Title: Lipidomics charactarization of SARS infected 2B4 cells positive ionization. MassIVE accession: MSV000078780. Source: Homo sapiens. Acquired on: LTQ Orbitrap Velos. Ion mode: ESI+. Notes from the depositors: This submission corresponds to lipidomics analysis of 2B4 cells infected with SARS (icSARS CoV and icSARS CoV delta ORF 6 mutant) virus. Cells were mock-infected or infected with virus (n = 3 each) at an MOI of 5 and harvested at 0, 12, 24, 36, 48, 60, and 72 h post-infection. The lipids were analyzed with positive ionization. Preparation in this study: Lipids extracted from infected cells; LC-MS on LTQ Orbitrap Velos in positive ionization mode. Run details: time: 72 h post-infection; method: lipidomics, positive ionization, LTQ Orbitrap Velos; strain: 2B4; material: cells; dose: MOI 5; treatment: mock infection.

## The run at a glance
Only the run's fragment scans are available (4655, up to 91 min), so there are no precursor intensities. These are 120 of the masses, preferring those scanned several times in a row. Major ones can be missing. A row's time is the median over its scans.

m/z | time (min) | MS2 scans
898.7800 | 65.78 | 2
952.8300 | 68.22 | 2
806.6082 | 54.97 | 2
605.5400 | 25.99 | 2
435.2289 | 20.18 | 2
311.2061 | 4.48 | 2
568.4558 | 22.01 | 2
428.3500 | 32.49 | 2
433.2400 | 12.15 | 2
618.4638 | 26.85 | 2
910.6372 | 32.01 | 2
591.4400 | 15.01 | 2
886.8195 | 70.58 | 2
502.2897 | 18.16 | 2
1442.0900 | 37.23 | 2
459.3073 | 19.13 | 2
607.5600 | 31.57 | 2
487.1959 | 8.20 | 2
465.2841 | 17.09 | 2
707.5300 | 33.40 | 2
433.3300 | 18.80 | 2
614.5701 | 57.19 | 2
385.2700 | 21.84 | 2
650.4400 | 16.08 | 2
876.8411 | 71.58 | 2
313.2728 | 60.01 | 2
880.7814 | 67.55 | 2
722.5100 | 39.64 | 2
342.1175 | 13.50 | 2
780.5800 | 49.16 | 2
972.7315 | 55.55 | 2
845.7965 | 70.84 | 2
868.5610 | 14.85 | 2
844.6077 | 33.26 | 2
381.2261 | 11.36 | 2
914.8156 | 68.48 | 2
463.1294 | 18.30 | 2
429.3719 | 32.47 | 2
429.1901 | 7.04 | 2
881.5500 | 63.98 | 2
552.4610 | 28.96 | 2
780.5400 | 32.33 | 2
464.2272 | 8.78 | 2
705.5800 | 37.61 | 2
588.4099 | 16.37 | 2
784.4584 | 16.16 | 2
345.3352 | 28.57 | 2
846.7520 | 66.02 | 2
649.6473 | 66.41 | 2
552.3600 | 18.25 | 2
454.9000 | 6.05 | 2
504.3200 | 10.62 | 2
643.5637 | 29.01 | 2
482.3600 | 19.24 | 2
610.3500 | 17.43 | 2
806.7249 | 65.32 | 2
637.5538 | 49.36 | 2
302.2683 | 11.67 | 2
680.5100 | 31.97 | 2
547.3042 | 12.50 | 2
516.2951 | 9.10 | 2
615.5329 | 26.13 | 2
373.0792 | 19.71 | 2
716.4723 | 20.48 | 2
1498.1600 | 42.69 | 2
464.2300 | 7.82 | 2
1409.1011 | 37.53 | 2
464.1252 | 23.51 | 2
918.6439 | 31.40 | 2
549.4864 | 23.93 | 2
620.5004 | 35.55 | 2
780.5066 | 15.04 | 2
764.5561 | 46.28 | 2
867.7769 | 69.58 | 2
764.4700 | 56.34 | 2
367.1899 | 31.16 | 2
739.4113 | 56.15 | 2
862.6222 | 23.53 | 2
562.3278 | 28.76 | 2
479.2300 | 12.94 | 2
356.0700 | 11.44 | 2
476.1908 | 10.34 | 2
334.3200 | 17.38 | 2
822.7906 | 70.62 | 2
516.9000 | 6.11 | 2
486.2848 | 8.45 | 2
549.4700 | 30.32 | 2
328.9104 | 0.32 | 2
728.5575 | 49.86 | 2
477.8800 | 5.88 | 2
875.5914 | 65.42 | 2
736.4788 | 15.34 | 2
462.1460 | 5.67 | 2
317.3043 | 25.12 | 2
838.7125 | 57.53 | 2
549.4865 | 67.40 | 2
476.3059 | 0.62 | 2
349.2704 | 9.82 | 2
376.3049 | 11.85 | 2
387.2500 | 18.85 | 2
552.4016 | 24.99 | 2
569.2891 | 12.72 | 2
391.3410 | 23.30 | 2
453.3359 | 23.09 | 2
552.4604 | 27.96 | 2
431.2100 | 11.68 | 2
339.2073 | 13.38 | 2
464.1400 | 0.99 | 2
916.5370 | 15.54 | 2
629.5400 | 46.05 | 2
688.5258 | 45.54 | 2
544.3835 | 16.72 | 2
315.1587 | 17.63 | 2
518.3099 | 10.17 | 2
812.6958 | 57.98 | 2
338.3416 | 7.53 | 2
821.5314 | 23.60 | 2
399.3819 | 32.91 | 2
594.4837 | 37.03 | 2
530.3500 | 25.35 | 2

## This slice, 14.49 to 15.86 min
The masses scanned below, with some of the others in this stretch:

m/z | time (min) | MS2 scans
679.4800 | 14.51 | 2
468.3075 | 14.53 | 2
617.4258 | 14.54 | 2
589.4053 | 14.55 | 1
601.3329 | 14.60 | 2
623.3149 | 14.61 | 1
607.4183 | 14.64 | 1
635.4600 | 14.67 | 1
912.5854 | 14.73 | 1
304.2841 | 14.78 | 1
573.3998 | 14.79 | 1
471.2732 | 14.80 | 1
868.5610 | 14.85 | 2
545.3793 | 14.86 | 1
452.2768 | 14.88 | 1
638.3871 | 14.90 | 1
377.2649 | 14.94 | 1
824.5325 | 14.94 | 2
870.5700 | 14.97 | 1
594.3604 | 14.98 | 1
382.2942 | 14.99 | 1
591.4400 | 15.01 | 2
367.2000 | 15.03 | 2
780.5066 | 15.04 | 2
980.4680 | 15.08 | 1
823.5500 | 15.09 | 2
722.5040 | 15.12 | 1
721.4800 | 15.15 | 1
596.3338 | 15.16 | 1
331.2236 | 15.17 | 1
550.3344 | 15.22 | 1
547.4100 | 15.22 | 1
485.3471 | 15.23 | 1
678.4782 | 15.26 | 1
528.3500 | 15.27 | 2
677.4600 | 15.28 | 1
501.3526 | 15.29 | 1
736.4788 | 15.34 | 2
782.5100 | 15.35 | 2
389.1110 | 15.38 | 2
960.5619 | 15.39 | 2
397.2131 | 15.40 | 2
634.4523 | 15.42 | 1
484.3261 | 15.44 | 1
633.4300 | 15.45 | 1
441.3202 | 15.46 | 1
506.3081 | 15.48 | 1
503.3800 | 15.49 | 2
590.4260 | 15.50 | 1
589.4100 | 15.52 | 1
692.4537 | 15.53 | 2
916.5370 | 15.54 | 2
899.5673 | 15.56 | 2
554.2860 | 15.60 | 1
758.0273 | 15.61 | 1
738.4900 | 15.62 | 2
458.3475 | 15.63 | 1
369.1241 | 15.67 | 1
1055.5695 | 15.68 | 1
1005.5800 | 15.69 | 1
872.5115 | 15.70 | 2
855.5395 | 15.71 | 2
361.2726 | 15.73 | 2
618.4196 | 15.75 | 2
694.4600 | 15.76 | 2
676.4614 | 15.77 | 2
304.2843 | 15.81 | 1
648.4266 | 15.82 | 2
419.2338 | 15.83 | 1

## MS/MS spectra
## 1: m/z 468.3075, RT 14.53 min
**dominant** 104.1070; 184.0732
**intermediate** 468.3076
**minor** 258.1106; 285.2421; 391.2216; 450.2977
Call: Fragments are those of a lysophosphatidylcholine. Mass fits LPC 14:0, C22H46NO7P, as [M+H]+.
Peak assignments:
104.1070 C5H14NO+
184.0732 C5H15NO4P+
450.2977 C22H45NO6P+ loss of H2O
468.3076 C22H47NO7P+ precursor

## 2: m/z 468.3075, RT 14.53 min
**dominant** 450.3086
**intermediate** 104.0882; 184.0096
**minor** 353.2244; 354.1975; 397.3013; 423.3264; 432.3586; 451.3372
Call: Composition C22H47NO7P+; not identified further. A better scan would help confirm this. Some main peaks are unassigned, so the spectrum may be mixed.

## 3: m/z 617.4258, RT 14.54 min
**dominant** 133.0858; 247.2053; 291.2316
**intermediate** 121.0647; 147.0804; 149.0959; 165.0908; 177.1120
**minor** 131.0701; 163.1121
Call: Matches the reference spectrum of Nonoxynol-9. Formula C33H60O10, ion [M+H]+, structure CCCCCCCCCc1ccc(OCCOCCOCCOCCOCCOCCOCCOCCOCCO)cc1. Belongs to Benzenoids / Phenol ethers.
Peak assignments:
121.0647 C8H9O+
133.0858 C6H13O3+ (*CCOCCOCCO)
147.0804 C10H11O+
149.0959 C10H13O+
165.0908 C10H13O2+
177.1120 C8H17O4+ (*CCOCCOCCOCCO)
247.2053 C17H27O+ (*CCOc1ccc(CCCCCCCCC)cc1)
291.2316 C19H31O2+ (*CCOCCOc1ccc(CCCCCCCCC)cc1)

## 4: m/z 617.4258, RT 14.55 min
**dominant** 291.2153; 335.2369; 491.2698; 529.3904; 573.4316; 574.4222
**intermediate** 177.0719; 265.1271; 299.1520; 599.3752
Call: Composition C33H61O10+; not identified further. A better scan would help confirm this.

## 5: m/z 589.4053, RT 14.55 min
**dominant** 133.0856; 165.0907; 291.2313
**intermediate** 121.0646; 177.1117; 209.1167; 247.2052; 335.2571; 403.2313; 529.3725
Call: C30H57N2O9+; most likely C30H53NO9 as [M+NH4]+. No structure assigned. (p = 0.80).
Structure candidates for C30H53NO9 [M+NH4]+, most likely first:
CCCCCCCCCc1ccc(OCCOCCOCCOCCOCCOCCOCCOC(N)=O)cc1 (in silico) (0.11)
other (0.89)
Peak assignments:
121.0646 C8H9O+
133.0856 C6H13O3+
165.0907 C10H13O2+
177.1117 C8H17O4+
209.1167 C12H17O3+
247.2052 C17H27O+
291.2313 C19H31O2+
335.2571 C21H35O3+
403.2313 C20H35O8+
529.3725 C29H53O8+ loss of CH4N2O

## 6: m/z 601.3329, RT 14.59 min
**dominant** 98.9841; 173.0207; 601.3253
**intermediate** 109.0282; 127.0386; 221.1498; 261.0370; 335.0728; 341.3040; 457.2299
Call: Likely the lipid LPI 18:0 (C27H53O12P, [M+H]+). (p = 0.76).
Peak assignments:
98.9841 H4O4P+
109.0282 C6H5O2+
127.0386 C6H7O3+
173.0207 C3H10O6P+
261.0370 C6H14O9P+
335.0728 C9H20O11P+
341.3040 C21H41O3+

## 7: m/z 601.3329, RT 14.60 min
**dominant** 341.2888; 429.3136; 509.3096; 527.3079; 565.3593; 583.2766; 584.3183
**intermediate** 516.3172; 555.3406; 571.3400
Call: Composition C27H54O12P+; not identified further. A better scan would help confirm this.

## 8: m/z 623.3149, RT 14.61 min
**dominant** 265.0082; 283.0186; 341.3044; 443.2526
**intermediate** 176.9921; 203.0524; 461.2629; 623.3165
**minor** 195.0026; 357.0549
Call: Elutes with scan 6, and together they fit one molecule, C27H53O12P, as [M+H]+ there and [M+Na]+ here. Likely the lipid LPI 18:0 (C27H53O12P, [M+Na]+). (p = 0.74).
Peak assignments:
176.9921 C3H7NaO5P+
195.0026 C3H9NaO6P+
203.0524 C6H12NaO6+
265.0082 C6H11NaO8P+
283.0186 C6H13NaO9P+
341.3044 C21H41O3+
357.0549 C9H19NaO11P+
443.2526 C21H41NaO6P+
461.2629 C21H43NaO7P+
623.3165 C27H53NaO12P+ precursor

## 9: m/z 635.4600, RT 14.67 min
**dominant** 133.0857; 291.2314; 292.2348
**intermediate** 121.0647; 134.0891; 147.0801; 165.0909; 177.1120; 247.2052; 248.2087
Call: Formula candidates: C36H63N2O7+, score 0.09.

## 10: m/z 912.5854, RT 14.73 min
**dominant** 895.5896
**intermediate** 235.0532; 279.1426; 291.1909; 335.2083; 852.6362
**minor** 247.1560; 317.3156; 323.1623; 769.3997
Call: Best ion formula, uncertain: C45H86NO17+. A better scan would help confirm this. (p = 0.80).
Peak assignments:
279.1426 C12H23O7+
323.1623 C21H23O3+
335.2083 C19H29NO4+•
895.5896 C45H85NO16+•

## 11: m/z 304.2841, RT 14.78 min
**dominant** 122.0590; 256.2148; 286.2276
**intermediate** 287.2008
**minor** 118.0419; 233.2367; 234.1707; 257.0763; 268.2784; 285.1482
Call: Best ion formula, uncertain: C17H38NO3+. A better scan would help confirm this. Some main peaks are unassigned, so the spectrum may be mixed.

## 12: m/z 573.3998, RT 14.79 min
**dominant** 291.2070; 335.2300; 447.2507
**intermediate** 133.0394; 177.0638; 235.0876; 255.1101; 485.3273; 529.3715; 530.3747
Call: Best ion formula, uncertain: C31H57O9+. A better scan would help confirm this. Some main peaks are unassigned, so the spectrum may be mixed.

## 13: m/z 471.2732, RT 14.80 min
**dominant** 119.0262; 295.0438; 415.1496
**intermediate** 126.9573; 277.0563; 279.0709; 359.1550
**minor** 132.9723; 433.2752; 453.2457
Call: Best ion formula, uncertain: C28H39O6+. A better scan would help confirm this. Some main peaks are unassigned, so the spectrum may be mixed.

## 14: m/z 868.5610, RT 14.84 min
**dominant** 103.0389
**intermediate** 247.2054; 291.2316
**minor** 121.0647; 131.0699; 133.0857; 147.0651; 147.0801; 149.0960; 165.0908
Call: Likely CCCCCCCCCc1ccc(OCCOCCOCCOCCOCCOCCOCCOCCOCCOCCOCCOCCOCCOCC(=O)O)cc1 (C43H78O16, [M+NH4]+). (p = 0.75).
Structure candidates for C43H78O16 [M+NH4]+, most likely first:
CCCCCCCCCc1ccc(OCCOCCOCCOCCOCCOCCOCCOCCOCCOCCOCCOCCOCCOCC(=O)O)cc1 (0.75)
CCC(C)CCC(CC)c1ccc(OCCOCCOCCOCCOCCOCCOCCOCCOCCOCCOCCOCCOCCOCC(=O)O)cc1 (0.05)
other (0.20)
Peak assignments:
103.0389 C4H7O3+ (*CCOCC(=O)O)
121.0647 C8H9O+
133.0857 C6H13O3+
147.0651 C6H11O4+ (*CCOCCOCC(=O)O)
147.0801 C10H11O+
165.0908 C10H13O2+
247.2054 C17H27O+ (*CCOc1ccc(CCCCCCCCC)cc1)
291.2316 C19H31O2+ (*CCOCCOc1ccc(CCCCCCCCC)cc1)

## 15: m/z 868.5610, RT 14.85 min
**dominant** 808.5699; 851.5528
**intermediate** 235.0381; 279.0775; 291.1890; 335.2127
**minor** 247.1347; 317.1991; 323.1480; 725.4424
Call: Composition C43H82NO16+; not identified further. A better scan would help confirm this.

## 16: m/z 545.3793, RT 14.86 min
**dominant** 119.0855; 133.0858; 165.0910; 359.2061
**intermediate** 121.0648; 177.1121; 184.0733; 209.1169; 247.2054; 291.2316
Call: C28H53N2O8+; most likely C28H49NO8 as [M+NH4]+. No structure assigned. (p = 0.90).
Structure candidates for C28H49NO8 [M+NH4]+, most likely first:
CCCCCCCCCc1ccc(OCCOCCOCCOCCOCCOCCOC(N)=O)cc1 (in silico) (0.16)
other (0.84)
Peak assignments:
119.0855 C9H11+
121.0648 C8H9O+
165.0910 C10H13O2+
209.1169 C12H17O3+
247.2054 C17H27O+
291.2316 C19H31O2+
359.2061 C18H31O7+

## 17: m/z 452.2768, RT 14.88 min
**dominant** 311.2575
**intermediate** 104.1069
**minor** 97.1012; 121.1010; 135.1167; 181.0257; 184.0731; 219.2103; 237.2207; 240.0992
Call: Lipid: LPE 16:1 (C21H42NO7P, [M+H]+).
Peak assignments:
240.0992 C8H19NO5P+
311.2575 C19H35O3+

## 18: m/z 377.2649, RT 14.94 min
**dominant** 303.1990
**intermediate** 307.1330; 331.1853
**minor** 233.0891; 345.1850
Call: Best ion formula, uncertain: C21H38NaO4+. A better scan would help confirm this. Some main peaks are unassigned, so the spectrum may be mixed.

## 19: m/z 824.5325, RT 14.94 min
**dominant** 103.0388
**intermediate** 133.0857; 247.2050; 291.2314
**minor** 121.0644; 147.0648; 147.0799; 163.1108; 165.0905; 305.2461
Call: [M+NH4]+ of C41H74O15; best candidate, uncertain: CCCCCCCCCc1ccc(OCCOCCOCCOCCOCCOCCOCCOCCOCCOCCOCCOCCOCC(=O)O)cc1. (p = 0.67).
Structure candidates for C41H74O15 [M+NH4]+, most likely first:
CCCCCCCCCc1ccc(OCCOCCOCCOCCOCCOCCOCCOCCOCCOCCOCCOCCOCC(=O)O)cc1 (0.67)
CCC(C)CCC(CC)c1ccc(OCCOCCOCCOCCOCCOCCOCCOCCOCCOCCOCCOCCOCC(=O)O)cc1 (0.07)
other (0.26)
Peak assignments:
103.0388 C4H7O3+
121.0644 C8H9O+
133.0857 C6H13O3+
147.0648 C6H11O4+
147.0799 C10H11O+
165.0905 C10H13O2+
247.2050 C17H27O+
291.2314 C19H31O2+

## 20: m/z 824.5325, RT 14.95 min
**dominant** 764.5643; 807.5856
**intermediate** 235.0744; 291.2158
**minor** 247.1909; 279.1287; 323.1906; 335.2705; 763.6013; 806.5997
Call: Composition C41H78NO15+; not identified further. A better scan would help confirm this. Some main peaks are unassigned, so the spectrum may be mixed.

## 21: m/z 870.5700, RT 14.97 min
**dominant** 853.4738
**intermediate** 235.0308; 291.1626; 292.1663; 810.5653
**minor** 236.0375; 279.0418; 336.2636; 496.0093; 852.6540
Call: Best ion formula, uncertain: C43H82NO16+. What was isolated is the M+2 isotope of that ion.

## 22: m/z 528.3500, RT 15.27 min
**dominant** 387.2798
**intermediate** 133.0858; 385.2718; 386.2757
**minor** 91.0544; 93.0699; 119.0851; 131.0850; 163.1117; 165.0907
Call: Formula candidates: C32H50NO3S+, score 0.28. Low-mass fragments fit 163.1117 C11H15O+, 131.0850 C10H11+, 119.0851 C9H11+, 93.0699 C7H9+, 91.0544 C7H7+.

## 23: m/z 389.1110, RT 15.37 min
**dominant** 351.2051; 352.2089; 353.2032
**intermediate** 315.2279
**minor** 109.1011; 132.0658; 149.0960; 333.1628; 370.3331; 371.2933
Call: Low-mass fragments fit 149.0960 C10H13O+, 132.0658 C5H10NO3+, 109.1011 C8H13+.

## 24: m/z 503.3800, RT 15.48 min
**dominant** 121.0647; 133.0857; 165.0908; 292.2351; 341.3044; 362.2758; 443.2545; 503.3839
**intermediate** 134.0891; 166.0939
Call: Unknown.

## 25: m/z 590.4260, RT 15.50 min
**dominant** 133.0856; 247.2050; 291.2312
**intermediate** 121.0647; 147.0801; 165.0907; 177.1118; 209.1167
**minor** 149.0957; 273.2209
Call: [M+NH4]+ of C31H56O9; a weak lead is CCCCCCCCCc1ccc(OCCOCCOCCOCCOCCOCCOCCOCCO)cc1 or something close to it. (p = 0.52).
Structure candidates for C31H56O9 [M+NH4]+, most likely first:
CCCCCCCCCc1ccc(OCCOCCOCCOCCOCCOCCOCCOCCO)cc1 (0.26)
CCCCCCC(C)(C)c1ccc(OCCOCCOCCOCCOCCOCCOCCOCCO)cc1 (0.06)
CCC(C)CCC(CC)c1ccc(OCCOCCOCCOCCOCCOCCOCCOCCO)cc1 (0.04)
CCCCC(CCCC)c1ccc(OCCOCCOCCOCCOCCOCCOCCOCCO)cc1 (0.04)
CCCCCC(C)(CC)c1ccc(OCCOCCOCCOCCOCCOCCOCCOCCO)cc1 (0.03)
other (0.57)
Peak assignments:
121.0647 C8H9O+
147.0801 C10H11O+
149.0957 C10H13O+
165.0907 C10H13O2+
209.1167 C12H17O3+
247.2050 C17H27O+
273.2209 C19H29O+
291.2312 C19H31O2+

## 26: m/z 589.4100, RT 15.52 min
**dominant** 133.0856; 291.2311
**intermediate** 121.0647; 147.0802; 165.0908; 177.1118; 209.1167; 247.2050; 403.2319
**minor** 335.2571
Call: Formula candidates: C35H57O7+, score 0.81. If right, neutral C35H56O7, [M+H]+. Under C35H57O7+: assigned product ions: 335.2571 C21H35O3+, 291.2311 C19H31O2+, 247.2050 C17H27O+, 209.1167 C12H17O3+, 165.0908 C10H13O2+, 147.0802 C10H11O+, 121.0647 C8H9O+.

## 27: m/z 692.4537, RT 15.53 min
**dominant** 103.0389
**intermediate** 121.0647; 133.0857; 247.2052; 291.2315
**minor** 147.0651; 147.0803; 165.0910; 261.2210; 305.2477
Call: Formula candidates: C35H66NO12+, score 0.16. Low-mass fragments fit 103.0389 C4H7O3+.

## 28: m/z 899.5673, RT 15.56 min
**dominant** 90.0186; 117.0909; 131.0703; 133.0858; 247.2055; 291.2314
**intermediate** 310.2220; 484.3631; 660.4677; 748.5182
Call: Low-mass fragments fit 133.0858 C6H13O3+, 131.0703 C6H11O3+.

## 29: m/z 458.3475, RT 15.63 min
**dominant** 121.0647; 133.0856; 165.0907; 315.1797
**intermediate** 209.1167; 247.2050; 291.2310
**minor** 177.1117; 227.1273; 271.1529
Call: [M+NH4]+ of C25H44O6; a weak lead is CCCCCCC(C)(C)c1ccc(OCCOCCOCCOCCOCCO)cc1 or something close to it. (p = 0.52). Likely class: Benzene and substituted derivatives.
Structure candidates for C25H44O6 [M+NH4]+, most likely first:
CCCCCCC(C)(C)c1ccc(OCCOCCOCCOCCOCCO)cc1 (0.26)
CCCCCCCCCc1ccc(OCCOCCOCCOCCOCCO)cc1 (0.11)
CCCCCC(C)(CC)c1ccc(OCCOCCOCCOCCOCCO)cc1 (0.04)
CCC(C)CCC(CC)c1ccc(OCCOCCOCCOCCOCCO)cc1 (0.04)
other (0.55)
Peak assignments:
121.0647 C8H9O+
165.0907 C10H13O2+
209.1167 C12H17O3+
227.1273 C12H19O4+
247.2050 C17H27O+
271.1529 C14H23O5+
315.1797 C16H27O6+

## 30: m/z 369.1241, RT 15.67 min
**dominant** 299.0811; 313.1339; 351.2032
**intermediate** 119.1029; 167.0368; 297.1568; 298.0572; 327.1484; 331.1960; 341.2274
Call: Best ion formula, uncertain: C21H22O4P+. A better scan would help confirm this.

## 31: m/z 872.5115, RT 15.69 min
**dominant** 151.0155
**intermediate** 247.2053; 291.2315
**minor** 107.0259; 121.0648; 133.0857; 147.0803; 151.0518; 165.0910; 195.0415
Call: Best ion formula, uncertain: C48H74NO13+. A better scan would help confirm this. Some main peaks are unassigned, so the spectrum may be mixed.

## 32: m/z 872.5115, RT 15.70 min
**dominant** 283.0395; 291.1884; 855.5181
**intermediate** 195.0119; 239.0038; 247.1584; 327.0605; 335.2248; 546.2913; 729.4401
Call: Best ion formula, uncertain: C48H74NO13+. A better scan would help confirm this.

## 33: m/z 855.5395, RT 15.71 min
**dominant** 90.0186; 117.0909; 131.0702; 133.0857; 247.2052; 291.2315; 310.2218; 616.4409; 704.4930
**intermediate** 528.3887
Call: Low-mass fragments fit 131.0702 C6H11O3+, 117.0909 C6H13O2+.

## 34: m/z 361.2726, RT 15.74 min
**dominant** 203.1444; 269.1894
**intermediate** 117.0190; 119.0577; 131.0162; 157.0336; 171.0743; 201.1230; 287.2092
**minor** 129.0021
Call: Composition C23H37O3+; not identified further. A better scan would help confirm this. Some main peaks are unassigned, so the spectrum may be mixed.

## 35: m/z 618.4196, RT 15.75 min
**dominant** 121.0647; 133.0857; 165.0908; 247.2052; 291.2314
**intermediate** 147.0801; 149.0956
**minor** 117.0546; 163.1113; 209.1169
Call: C32H60NO10+; most likely C32H56O10 as [M+NH4]+. No structure assigned. (p = 0.92). Likely class: Benzene and substituted derivatives.
Structure candidates for C32H56O10 [M+NH4]+, most likely first:
CCCCCCCCCc1ccc(OCCOCCOCCOCCOCCOCCOCCOCCC(=O)O)cc1 (0.48)
CCCCCCCCCc1ccc(OCCOCCOCCOCCOCCOCCOCCOCC(=O)OC)cc1 (0.06)
other (0.46)
Peak assignments:
117.0546 C5H9O3+
121.0647 C8H9O+
133.0857 C6H13O3+
147.0801 C10H11O+
149.0956 C10H13O+
163.1113 C11H15O+
165.0908 C10H13O2+
209.1169 C12H17O3+
247.2052 C17H27O+
291.2314 C19H31O2+

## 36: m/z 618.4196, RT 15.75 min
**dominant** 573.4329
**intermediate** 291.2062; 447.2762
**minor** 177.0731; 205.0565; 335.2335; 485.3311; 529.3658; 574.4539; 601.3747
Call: Composition C32H60NO10+; not identified further. A better scan would help confirm this. Some main peaks are unassigned, so the spectrum may be mixed.

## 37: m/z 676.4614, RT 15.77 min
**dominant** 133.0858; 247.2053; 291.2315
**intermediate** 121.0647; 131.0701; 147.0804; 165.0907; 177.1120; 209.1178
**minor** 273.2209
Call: [M+NH4]+ of C35H62O11; a weak lead is CCCCCCCCCc1ccc(OCCOCCOCCOCCOCCOCCOCCOCCOCCOCC=O)cc1 or something close to it. (p = 0.52). Likely class: Phenol ethers.
Peak assignments:
121.0647 C8H9O+
131.0701 C6H11O3+
133.0858 C6H13O3+
147.0804 C10H11O+
165.0907 C10H13O2+
177.1120 C8H17O4+
209.1178 C12H17O3+
247.2053 C17H27O+
273.2209 C19H29O+
291.2315 C19H31O2+

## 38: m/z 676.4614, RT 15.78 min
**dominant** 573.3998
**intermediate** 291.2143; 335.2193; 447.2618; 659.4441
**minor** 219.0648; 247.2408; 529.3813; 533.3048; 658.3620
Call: [M+NH4]+ of C35H62O11; a weak lead is CCCCCCCCCc1ccc(OCCOCCOCCOCCOCCOCCOCCOCCOCCOCC=O)cc1 or something close to it. A better scan would help confirm this. (p = 0.52).
Peak assignments:
219.0648 C12H11O4+
247.2408 C18H31+
573.3998 C31H57O9+

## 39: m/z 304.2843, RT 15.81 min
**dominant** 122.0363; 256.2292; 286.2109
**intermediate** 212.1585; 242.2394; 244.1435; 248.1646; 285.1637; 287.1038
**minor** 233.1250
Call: Best ion formula, uncertain: C17H38NO3+. A better scan would help confirm this.

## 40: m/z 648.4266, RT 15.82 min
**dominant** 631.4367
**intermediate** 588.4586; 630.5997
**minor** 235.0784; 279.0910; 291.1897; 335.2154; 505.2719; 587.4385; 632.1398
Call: Composition C33H62NO11+; not identified further. A better scan would help confirm this. Some main peaks are unassigned, so the spectrum may be mixed.

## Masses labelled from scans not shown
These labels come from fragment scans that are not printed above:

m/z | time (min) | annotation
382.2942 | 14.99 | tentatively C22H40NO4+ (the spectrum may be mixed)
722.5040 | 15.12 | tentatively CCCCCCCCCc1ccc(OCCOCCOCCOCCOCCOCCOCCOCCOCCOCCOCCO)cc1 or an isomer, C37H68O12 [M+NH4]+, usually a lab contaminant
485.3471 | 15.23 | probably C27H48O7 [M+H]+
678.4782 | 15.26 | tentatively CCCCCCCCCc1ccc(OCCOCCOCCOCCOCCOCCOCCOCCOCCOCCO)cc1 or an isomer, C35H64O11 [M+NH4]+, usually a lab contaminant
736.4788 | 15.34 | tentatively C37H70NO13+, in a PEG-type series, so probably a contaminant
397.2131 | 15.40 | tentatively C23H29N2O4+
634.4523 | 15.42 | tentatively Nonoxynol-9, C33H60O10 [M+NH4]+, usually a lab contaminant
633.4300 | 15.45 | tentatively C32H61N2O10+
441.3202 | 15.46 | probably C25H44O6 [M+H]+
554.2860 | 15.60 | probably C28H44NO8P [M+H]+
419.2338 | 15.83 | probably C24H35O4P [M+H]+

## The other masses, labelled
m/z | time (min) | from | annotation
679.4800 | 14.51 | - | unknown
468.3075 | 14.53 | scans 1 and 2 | LPC 14:0, C22H46NO7P [M+H]+
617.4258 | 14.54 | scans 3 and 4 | putatively Nonoxynol-9, C33H60O10 [M+H]+, usually a lab contaminant
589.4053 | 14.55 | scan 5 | probably C30H53NO9 [M+NH4]+
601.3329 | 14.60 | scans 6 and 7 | likely LPI 18:0, C27H53O12P [M+H]+
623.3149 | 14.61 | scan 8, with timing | probably [M+Na]+ of the molecule that gives 601.3329 (likely LPI 18:0)
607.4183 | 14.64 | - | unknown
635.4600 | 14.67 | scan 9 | unknown
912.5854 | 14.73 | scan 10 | tentatively C45H86NO17+, in a PEG-type series, so probably a contaminant
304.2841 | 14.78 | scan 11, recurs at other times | tentatively C17H38NO3+ (the spectrum may be mixed) (perhaps background, or a peak's tail)
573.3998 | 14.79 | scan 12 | tentatively C31H57O9+ (the spectrum may be mixed)
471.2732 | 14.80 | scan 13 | tentatively C28H39O6+ (the spectrum may be mixed)
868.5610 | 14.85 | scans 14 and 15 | likely CCCCCCCCCc1ccc(OCCOCCOCCOCCOCCOCCOCCOCCOCCOCCOCCOCCOCCOCC(=O)O)cc1, C43H78O16 [M+NH4]+, usually a lab contaminant
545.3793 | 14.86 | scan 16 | probably C28H49NO8 [M+NH4]+
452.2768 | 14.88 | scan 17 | LPE 16:1, C21H42NO7P [M+H]+
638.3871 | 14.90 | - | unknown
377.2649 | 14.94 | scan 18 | tentatively C21H38NaO4+ (the spectrum may be mixed)
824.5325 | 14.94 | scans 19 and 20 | tentatively CCCCCCCCCc1ccc(OCCOCCOCCOCCOCCOCCOCCOCCOCCOCCOCCOCCOCC(=O)O)cc1, C41H74O15 [M+NH4]+, usually a lab contaminant
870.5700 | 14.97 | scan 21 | perhaps an isotope peak of C43H82NO16+
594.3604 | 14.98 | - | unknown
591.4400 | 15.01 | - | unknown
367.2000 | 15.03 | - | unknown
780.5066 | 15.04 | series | likely an ethoxylated polymer, one of a series 44.026 Da apart in neutral mass
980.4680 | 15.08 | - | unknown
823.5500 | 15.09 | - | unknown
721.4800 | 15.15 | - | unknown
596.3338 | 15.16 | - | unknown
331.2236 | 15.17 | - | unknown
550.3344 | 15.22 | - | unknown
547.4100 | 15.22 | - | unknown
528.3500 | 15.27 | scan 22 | unknown
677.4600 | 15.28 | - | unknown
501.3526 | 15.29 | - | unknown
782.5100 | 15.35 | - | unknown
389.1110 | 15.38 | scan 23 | unknown
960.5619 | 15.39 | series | likely an ethoxylated polymer, one of a series 44.026 Da apart in neutral mass
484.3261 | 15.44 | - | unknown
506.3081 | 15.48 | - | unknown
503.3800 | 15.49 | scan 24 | unknown
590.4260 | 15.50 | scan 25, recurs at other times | tentatively CCCCCCCCCc1ccc(OCCOCCOCCOCCOCCOCCOCCOCCO)cc1 or an isomer, C31H56O9 [M+NH4]+, usually a lab contaminant (perhaps background, or a peak's tail)
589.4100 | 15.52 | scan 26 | unknown
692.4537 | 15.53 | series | likely an ethoxylated polymer, one of a series 44.026 Da apart in neutral mass
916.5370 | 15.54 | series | likely an ethoxylated polymer, one of a series 44.026 Da apart in neutral mass
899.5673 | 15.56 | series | likely an ethoxylated polymer, one of a series 44.026 Da apart in neutral mass
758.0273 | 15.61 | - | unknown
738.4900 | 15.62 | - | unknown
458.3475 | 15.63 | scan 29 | tentatively CCCCCCC(C)(C)c1ccc(OCCOCCOCCOCCOCCO)cc1 or an isomer, C25H44O6 [M+NH4]+, usually a lab contaminant
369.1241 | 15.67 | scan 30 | tentatively C21H22O4P+
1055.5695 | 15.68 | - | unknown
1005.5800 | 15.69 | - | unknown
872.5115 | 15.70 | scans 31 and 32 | tentatively C48H74NO13+ (the spectrum may be mixed), in a PEG-type series, so probably a contaminant
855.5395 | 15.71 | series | likely an ethoxylated polymer, one of a series 44.026 Da apart in neutral mass
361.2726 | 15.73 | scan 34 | probably C23H37O3+ (the spectrum may be mixed)
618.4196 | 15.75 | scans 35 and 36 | probably C32H56O10 [M+NH4]+
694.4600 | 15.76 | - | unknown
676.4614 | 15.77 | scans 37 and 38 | tentatively CCCCCCCCCc1ccc(OCCOCCOCCOCCOCCOCCOCCOCCOCCOCC=O)cc1 or an isomer, C35H62O11 [M+NH4]+, usually a lab contaminant
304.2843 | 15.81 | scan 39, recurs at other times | tentatively C17H38NO3+ (perhaps background, or a peak's tail)
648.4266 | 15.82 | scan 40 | probably C33H62NO11+ (the spectrum may be mixed), in a PEG-type series, so probably a contaminant

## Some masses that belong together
- At 14.60 min, 2 masses probably come from one molecule, likely LPI 18:0 (C27H53O12P): 601.3329 [M+H]+ and 623.3149 [M+Na]+.